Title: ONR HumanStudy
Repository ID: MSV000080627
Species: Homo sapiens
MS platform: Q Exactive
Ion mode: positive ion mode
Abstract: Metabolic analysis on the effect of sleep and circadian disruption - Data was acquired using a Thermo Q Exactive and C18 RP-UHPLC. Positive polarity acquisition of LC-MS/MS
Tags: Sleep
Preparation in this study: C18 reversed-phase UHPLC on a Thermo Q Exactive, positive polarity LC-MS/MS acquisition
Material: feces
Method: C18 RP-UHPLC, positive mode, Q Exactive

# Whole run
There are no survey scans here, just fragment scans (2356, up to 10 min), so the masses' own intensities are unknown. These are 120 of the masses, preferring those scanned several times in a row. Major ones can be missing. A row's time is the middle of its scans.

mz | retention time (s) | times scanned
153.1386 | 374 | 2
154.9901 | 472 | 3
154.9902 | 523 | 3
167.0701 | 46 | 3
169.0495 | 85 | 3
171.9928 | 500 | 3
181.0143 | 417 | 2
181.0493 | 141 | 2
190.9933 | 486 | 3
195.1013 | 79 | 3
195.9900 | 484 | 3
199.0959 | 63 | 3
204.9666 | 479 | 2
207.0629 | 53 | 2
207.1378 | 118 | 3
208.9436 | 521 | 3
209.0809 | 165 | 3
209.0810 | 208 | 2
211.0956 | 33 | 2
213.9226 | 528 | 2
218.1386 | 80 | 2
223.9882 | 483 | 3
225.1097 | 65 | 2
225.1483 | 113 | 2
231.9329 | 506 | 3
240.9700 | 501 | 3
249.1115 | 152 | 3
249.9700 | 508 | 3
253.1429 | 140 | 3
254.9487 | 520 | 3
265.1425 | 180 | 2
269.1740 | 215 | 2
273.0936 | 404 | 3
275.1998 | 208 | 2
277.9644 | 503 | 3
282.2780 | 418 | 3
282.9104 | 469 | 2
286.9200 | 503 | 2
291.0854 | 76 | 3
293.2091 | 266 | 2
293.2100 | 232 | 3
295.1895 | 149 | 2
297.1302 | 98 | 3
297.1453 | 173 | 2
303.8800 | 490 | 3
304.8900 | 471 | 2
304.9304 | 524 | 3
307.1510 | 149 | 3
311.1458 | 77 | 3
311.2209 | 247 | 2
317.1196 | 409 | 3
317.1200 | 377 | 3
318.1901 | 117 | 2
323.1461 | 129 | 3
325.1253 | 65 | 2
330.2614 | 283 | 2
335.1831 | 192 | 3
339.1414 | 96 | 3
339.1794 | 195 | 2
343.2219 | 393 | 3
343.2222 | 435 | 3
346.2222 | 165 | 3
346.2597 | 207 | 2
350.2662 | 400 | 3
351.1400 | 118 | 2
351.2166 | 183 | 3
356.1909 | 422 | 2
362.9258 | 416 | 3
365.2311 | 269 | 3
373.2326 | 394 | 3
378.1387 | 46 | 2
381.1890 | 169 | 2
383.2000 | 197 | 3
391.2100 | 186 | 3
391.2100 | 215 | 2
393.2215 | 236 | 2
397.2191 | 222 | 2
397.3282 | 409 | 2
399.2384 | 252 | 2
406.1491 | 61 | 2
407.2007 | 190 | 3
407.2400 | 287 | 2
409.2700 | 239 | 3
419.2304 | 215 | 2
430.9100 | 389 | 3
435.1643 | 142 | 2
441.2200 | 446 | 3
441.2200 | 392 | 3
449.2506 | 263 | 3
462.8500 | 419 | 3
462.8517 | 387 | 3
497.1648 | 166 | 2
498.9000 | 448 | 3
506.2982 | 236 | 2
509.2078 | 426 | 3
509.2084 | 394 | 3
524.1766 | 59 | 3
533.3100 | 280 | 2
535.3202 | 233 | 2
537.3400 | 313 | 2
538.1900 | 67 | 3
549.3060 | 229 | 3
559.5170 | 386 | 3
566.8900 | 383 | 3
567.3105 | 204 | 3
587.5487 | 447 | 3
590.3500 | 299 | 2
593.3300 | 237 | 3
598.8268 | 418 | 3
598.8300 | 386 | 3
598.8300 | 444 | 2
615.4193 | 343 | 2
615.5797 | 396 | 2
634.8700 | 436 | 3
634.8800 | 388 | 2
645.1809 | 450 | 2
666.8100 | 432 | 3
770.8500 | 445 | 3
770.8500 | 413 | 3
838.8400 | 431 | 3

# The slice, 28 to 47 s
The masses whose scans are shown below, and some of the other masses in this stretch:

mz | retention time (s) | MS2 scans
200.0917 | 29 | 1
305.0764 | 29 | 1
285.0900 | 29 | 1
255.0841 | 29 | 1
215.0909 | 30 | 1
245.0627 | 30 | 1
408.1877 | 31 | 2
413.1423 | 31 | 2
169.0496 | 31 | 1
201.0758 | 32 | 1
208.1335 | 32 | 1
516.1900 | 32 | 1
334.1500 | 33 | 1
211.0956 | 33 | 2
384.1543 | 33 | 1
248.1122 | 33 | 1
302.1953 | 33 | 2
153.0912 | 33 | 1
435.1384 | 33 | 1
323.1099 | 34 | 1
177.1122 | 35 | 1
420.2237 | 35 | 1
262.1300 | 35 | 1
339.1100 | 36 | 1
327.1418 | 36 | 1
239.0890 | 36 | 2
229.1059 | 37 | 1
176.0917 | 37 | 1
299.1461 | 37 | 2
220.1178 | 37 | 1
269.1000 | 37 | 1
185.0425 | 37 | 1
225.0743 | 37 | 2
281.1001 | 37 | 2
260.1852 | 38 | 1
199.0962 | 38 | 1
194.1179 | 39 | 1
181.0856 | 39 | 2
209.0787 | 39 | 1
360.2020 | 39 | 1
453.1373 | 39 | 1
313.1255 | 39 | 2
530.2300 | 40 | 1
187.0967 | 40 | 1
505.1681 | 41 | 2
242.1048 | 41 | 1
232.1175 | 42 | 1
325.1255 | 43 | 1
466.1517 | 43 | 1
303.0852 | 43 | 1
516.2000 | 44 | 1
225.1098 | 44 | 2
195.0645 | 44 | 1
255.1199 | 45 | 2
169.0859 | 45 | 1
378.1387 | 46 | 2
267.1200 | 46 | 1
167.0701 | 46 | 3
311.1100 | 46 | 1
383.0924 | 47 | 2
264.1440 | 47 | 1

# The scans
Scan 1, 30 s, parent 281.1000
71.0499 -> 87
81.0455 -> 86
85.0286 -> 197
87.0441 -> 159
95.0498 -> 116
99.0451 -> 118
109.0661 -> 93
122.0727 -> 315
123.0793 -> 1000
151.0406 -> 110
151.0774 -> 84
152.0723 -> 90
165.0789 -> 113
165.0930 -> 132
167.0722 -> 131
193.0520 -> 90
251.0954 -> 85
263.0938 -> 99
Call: Small ions: 99.0451 C5H7O2+, 87.0441 C4H7O2+, 85.0286 C4H5O2+, 81.0455 C4H5N2+, 71.0499 C4H7O+.

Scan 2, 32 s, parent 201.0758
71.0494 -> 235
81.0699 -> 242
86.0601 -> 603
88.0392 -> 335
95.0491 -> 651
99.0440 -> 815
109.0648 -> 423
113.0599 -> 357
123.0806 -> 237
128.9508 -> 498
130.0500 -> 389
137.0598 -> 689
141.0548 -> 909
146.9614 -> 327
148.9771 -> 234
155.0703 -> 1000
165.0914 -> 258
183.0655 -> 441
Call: Peaks explained: 155.0703 C8H11O3+, 141.0548 C7H9O3+, 137.0598 C8H9O2+, 99.0440 C5H7O2+. The ion is C9H13O5+. (p = 0.99)

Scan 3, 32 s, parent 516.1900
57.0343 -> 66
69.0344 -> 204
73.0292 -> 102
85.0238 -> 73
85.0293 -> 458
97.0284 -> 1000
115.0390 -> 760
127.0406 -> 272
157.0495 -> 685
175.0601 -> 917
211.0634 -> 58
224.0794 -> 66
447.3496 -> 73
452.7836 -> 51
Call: Fragments: 175.0601 C7H11O5+, 157.0495 C7H9O4+, 115.0390 C5H7O3+, 97.0284 C5H5O2+. Tentative composition C19H34NO15+. (p = 0.51)

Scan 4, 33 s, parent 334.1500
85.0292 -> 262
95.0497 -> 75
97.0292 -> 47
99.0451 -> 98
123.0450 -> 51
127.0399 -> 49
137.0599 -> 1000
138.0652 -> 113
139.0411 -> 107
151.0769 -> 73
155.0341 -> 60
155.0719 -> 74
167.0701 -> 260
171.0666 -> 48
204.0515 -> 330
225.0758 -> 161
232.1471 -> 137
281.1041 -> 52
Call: The ion is C14H24NO8+. A better scan would help confirm this. (p = 0.95)

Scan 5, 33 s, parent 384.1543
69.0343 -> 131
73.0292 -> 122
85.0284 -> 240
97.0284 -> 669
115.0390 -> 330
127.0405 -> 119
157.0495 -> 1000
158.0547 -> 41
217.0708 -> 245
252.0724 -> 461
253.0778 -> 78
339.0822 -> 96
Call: Formula candidates: C20H22N3O5+, score 0.58. Top candidate: [M+H]+ of C20H21N3O5. Assuming C20H22N3O5+: peaks explained: 157.0495 C7H9O4+, 115.0390 C5H7O3+, 97.0284 C5H5O2+, 85.0284 C4H5O2+, 73.0292 C3H5O2+, 69.0343 C4H5O+.

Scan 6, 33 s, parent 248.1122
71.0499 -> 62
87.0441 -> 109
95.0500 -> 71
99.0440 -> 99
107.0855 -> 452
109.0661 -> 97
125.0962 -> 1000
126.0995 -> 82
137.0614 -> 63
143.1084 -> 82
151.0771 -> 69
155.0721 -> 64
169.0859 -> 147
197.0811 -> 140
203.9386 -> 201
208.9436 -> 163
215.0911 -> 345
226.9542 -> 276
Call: Small ions: 109.0661 C7H9O+, 107.0855 C8H11+, 95.0500 C6H7O+, 87.0441 C4H7O2+, 71.0499 C4H7O+. Formula candidates: C10H18NO6+, score 0.39.

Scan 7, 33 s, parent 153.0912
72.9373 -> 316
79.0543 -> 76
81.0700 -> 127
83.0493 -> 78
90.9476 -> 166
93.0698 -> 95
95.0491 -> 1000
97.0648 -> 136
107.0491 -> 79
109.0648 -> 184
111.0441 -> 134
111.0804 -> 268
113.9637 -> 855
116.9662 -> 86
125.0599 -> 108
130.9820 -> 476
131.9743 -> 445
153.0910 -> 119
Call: Losses from the precursor: C2H4 to 125.0599, C2H2O to 111.0804, C3H6 to 111.0441. Fragments: 111.0804 C7H11O+, 111.0441 C6H7O2+, 109.0648 C7H9O+, 97.0648 C6H9O+, 95.0491 C6H7O+, 81.0700 C6H9+. The ion is C9H13O2+. Much of the strong signal is not assigned to this ion.

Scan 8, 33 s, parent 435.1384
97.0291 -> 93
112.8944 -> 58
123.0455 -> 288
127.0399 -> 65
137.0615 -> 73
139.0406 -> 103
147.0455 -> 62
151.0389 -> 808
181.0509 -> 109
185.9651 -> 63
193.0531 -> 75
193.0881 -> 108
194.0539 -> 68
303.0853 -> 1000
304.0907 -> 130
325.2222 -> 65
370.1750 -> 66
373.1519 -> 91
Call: Tentative composition C18H24N2NaO9+. This ion alone may not settle the call. (p = 0.61)

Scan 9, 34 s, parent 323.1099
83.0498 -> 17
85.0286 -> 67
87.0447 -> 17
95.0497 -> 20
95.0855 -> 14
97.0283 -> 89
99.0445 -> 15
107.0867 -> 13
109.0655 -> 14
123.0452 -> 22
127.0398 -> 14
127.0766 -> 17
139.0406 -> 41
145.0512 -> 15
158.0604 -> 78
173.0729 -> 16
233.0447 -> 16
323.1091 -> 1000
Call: [M+Na]+ of C14H20O7; probably Salidroside, OCC1OC(OCCc2ccc(O)cc2)C(O)C(O)C1O or a near isomer. This ion alone may not settle the call. (p = 0.71)

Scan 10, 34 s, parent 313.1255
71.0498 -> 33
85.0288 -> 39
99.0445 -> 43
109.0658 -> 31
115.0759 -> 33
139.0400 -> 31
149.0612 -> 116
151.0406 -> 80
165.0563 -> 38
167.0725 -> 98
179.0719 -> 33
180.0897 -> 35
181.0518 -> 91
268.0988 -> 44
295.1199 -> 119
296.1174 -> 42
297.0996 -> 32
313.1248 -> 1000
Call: Small ions: 109.0658 C7H9O+, 85.0288 C4H5O2+.

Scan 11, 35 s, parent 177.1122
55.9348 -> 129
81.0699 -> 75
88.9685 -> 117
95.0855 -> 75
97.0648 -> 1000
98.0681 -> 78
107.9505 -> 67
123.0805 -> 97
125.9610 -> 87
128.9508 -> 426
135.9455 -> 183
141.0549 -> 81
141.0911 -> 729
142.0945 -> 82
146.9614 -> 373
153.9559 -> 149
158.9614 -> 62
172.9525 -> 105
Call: Fragments: 141.0911 C8H13O2+, 97.0648 C6H9O+. Likely formula C8H16O4 ([M+H]+, ion C8H17O4+). (p = 0.93).
Ranked candidates for C8H16O4 [M+H]+:
  CC(O)C1(O)CCC(O)OC1C (in silico) 18%
  2,3-Dihydropyrenophorolic acid, CC(O)CCC(O)CCC(=O)O 4%
  not listed 78%

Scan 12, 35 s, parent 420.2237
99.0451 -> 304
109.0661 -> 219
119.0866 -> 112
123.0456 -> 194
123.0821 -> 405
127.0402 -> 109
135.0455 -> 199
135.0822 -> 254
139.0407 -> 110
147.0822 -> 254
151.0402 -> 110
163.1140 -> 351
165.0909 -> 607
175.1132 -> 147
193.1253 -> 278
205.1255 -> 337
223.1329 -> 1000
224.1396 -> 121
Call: Assigned ions: 223.1329 C13H19O3+, 175.1132 C12H15O+, 165.0909 C10H13O2+, 119.0866 C9H11+, 109.0661 C7H9O+, 99.0451 C5H7O2+. Likely formula C19H30O9 ([M+NH4]+, ion C19H34NO9+). (p = 0.92)

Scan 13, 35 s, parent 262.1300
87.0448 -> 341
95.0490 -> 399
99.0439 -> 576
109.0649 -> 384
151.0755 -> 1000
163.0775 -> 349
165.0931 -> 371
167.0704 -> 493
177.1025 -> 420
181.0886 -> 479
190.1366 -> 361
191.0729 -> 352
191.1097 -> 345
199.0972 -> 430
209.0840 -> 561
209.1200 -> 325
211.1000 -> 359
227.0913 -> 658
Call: Tentative composition C11H20NO6+. A better scan would help confirm this. (p = 0.88)

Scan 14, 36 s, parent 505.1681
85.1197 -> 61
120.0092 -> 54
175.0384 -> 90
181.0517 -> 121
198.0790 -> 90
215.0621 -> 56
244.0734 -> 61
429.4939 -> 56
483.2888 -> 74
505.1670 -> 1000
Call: The ion is C23H30NaO11+. This ion alone may not settle the call.

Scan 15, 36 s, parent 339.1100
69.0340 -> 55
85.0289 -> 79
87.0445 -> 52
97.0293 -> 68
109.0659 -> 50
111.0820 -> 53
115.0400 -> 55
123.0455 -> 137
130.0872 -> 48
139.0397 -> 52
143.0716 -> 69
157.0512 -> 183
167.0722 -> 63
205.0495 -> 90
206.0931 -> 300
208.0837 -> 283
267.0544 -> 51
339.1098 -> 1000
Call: Small ions: 130.0872 C6H12NO2+, 109.0659 C7H9O+, 97.0293 C5H5O2+, 87.0445 C4H7O2+, 85.0289 C4H5O2+. Formula candidates: C16H20ClN2O4+, score 0.13.

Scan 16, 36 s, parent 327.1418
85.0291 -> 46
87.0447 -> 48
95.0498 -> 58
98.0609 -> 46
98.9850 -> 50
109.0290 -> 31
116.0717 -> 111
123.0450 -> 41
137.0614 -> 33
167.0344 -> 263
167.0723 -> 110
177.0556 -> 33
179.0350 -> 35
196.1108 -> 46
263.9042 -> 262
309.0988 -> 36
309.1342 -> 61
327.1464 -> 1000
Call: Small ions: 123.0450 C7H7O2+, 116.0717 C5H10NO2+, 98.0609 C5H8NO+, 87.0447 C4H7O2+, 85.0291 C4H5O2+.

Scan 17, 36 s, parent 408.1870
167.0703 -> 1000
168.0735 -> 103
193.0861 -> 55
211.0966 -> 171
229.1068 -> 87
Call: Peaks explained: 229.1068 C11H17O5+, 211.0966 C11H15O4+, 193.0861 C11H13O3+, 167.0703 C9H11O3+. Tentatively COc1cc(CC(O)CO)cc(OC)c1OC1OC(CO)C(O)C(O)C1O or a related isomer (C17H26O10, [M+NH4]+). (p = 0.53)

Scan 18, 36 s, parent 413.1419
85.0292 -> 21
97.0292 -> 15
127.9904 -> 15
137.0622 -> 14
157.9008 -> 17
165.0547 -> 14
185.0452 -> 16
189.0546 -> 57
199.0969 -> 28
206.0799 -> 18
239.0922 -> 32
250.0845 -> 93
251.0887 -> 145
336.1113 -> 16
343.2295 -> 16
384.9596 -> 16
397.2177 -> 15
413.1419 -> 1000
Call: Elutes with scan 17, and the two masses fit one molecule, C17H26O10, as [M+NH4]+ there and [M+Na]+ here. Losses from the precursor: C6H10O5 to 251.0887. Tentatively COc1cc(CC(O)CO)cc(OC)c1OC1OC(CO)C(O)C(O)C1O or a related isomer (C17H26O10, [M+Na]+). (p = 0.58)

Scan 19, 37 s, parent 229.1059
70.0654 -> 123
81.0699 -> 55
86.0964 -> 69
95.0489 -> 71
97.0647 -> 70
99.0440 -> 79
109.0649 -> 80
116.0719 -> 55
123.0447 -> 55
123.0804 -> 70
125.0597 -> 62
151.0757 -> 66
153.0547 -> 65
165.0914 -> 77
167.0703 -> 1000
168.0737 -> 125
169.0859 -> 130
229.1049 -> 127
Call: Losses from the precursor: C2H4O2 to 169.0859. Small ions: 86.0964 C5H12N+, 81.0699 C6H9+, 70.0654 C4H8N+.

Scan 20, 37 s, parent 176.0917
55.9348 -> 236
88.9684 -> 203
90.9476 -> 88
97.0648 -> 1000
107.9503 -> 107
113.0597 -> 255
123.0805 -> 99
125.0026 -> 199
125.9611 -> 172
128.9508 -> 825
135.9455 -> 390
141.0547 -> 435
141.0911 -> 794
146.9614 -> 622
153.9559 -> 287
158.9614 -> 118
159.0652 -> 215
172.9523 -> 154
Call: Losses from the precursor: NH3 to 159.0652, H2O + NH3 to 141.0547. Assigned product ions: 141.0547 C7H9O3+, 97.0648 C6H9O+. The ion is C7H14NO4+. Much of the strong signal is not assigned to this ion.

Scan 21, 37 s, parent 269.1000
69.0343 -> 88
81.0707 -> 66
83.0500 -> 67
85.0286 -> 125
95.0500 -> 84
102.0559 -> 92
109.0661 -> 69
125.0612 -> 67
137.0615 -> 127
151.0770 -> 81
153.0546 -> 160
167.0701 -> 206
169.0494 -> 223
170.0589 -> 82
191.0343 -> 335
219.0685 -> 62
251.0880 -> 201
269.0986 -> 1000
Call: Small ions: 109.0661 C7H9O+, 102.0559 C4H8NO2+, 95.0500 C6H7O+, 85.0286 C4H5O2+, 69.0343 C4H5O+.

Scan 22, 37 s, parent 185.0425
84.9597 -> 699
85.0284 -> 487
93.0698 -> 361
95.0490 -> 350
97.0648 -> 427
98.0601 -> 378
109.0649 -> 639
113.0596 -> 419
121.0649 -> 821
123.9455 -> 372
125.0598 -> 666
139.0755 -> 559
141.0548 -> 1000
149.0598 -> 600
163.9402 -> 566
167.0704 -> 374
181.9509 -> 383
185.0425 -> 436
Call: Small ions: 85.0284 C4H5O2+.

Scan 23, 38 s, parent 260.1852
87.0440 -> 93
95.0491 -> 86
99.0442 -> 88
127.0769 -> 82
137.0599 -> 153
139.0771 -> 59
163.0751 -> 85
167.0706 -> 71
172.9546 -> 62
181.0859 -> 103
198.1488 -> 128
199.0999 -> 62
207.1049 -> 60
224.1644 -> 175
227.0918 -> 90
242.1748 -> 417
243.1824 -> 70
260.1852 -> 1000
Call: Losses from the precursor: H2O to 242.1748, 2 H2O to 224.1644. Peaks explained: 242.1748 C13H24NO3+, 224.1644 C13H22NO2+, 198.1488 C11H20NO2+, 137.0599 C8H9O2+, 99.0442 C5H7O2+, 87.0440 C4H7O2+. Tentative composition C13H26NO4+. (p = 0.77)

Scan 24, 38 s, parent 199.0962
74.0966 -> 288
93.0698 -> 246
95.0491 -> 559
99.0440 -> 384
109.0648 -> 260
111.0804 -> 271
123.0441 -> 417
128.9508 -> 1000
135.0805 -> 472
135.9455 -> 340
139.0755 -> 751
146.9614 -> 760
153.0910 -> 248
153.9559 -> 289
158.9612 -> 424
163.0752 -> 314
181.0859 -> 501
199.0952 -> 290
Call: Losses from the precursor: H2O to 181.0859, 2 H2O to 163.0752, C2H4O2 to 139.0755. Assigned ions: 139.0755 C8H11O2+, 95.0491 C6H7O+. Likely formula C10H14O4 ([M+H]+, ion C10H15O4+). (p = 0.93).
Ranked candidates for C10H14O4 [M+H]+:
  1-(2-methyl-5-oxooxolan-2-yl)pentane-1,4-dione, CC(=O)CCC(=O)C1(C)CCC(=O)O1 18%
  2-(3-carboxy-2-hydroxypropyl)-3-methyl-2-cyclopentenone, CC1=C(CC(O)CC(=O)O)C(=O)CC1 6%
  Stagonolide d, CC1OC(=O)CCC(O)C=CC2OC12 4%
  not listed 72%

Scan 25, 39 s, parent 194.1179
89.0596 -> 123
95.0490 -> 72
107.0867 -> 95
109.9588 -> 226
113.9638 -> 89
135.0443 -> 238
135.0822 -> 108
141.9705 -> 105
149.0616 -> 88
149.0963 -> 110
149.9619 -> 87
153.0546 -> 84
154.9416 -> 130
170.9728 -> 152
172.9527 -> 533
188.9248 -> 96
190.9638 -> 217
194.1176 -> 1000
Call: Losses from the precursor: C3H9N to 135.0443. Tentative composition C11H16NO2+.

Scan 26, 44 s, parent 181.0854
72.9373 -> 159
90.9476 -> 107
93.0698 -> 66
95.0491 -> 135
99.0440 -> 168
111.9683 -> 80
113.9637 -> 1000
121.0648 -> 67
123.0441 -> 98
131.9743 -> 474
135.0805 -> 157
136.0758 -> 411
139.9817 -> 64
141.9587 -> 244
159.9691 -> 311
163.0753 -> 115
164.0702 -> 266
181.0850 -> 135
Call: Losses from the precursor: H2O to 163.0753. Tentative composition C10H13O3+. A better scan would help confirm this. Much of the strong signal is not assigned to this ion.

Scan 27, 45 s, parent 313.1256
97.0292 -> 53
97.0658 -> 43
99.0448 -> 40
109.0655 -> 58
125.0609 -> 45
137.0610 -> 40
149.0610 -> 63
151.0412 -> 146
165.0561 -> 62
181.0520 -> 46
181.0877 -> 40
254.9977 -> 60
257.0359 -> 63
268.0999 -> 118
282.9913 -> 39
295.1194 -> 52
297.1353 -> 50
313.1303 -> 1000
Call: Small ions: 137.0610 C8H9O2+, 125.0609 C7H9O2+, 109.0655 C7H9O+, 97.0658 C6H9O+, 97.0292 C5H5O2+.

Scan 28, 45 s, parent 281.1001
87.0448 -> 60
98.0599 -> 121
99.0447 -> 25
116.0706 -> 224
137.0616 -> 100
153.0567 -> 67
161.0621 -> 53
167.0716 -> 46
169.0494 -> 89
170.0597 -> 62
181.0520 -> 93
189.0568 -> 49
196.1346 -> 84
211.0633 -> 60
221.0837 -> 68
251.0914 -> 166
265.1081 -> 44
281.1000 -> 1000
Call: Losses from the precursor: CH2O to 251.0914. Small ions: 116.0706 C5H10NO2+, 87.0448 C4H7O2+.

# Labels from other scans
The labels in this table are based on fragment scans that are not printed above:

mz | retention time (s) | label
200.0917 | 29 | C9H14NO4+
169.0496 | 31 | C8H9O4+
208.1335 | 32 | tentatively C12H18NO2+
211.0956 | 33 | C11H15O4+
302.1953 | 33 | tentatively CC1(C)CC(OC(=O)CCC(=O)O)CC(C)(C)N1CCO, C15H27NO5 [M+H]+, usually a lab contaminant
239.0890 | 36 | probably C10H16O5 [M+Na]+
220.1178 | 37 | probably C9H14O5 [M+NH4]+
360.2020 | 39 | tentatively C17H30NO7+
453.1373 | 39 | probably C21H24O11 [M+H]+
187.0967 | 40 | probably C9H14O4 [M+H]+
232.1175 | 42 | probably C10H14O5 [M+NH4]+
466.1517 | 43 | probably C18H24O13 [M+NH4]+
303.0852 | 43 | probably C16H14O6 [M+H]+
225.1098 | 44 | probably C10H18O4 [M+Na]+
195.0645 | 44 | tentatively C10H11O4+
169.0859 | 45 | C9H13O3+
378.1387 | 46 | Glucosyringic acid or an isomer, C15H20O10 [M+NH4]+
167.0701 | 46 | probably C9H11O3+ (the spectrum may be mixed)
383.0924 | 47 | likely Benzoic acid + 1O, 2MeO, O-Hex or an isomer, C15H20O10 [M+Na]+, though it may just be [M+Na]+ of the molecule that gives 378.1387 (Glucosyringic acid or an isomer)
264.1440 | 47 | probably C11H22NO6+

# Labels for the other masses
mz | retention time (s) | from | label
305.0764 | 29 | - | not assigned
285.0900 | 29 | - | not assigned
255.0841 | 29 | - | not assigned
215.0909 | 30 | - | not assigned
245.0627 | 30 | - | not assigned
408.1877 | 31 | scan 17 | tentatively COc1cc(CC(O)CO)cc(OC)c1OC1OC(CO)C(O)C(O)C1O or an isomer, C17H26O10 [M+NH4]+
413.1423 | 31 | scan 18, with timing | probably [M+Na]+ of the molecule that gives 408.1877 (tentatively COc1cc(CC(O)CO)cc(OC)c1OC1OC(CO)C(O)C(O)C1O or an isomer)
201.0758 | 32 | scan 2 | C9H13O5+
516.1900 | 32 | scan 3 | tentatively C19H34NO15+
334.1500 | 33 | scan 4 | probably C14H24NO8+
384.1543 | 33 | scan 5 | not assigned
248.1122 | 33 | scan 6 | not assigned
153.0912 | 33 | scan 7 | probably C9H13O2+ (the spectrum may be mixed)
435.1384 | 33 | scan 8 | tentatively C18H24N2NaO9+
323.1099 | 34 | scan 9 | likely Salidroside or an isomer, C14H20O7 [M+Na]+
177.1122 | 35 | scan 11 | probably C8H16O4 [M+H]+
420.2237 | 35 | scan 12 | probably C19H30O9 [M+NH4]+
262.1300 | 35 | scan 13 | tentatively C11H20NO6+
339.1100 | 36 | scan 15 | not assigned
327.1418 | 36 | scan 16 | not assigned
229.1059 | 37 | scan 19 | not assigned
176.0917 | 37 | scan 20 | probably C7H14NO4+ (the spectrum may be mixed)
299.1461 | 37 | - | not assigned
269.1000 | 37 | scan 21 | not assigned
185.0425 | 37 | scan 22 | not assigned
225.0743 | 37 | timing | probably [M+Na]+ of the molecule that gives 220.1178 (C9H14O5)
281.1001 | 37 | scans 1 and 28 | not assigned
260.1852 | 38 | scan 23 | tentatively C13H26NO4+
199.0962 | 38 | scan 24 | probably C10H14O4 [M+H]+
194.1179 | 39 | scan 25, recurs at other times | tentatively C11H16NO2+ (perhaps background, or a peak's tail)
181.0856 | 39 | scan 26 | tentatively C10H13O3+ (the spectrum may be mixed)
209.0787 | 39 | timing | probably [M+Na]+ of the molecule that gives 187.0967 (C9H14O4)
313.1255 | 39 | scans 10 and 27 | not assigned
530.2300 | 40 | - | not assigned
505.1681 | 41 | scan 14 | probably C23H30NaO11+
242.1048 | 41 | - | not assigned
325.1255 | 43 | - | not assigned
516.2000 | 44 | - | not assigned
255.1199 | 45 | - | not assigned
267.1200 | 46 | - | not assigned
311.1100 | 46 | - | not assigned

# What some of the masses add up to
- At 31 s, 2 masses probably come from one molecule, tentatively COc1cc(CC(O)CO)cc(OC)c1OC1OC(CO)C(O)C(O)C1O or an isomer (C17H26O10): 408.1877 [M+NH4]+ and 413.1423 [M+Na]+.
- At 37 s, 2 masses probably come from one molecule, C9H14O5: 220.1178 [M+NH4]+ and 225.0743 [M+Na]+.
- At 40 s, 2 masses probably come from one molecule, C9H14O4: 187.0967 [M+H]+ and 209.0787 [M+Na]+.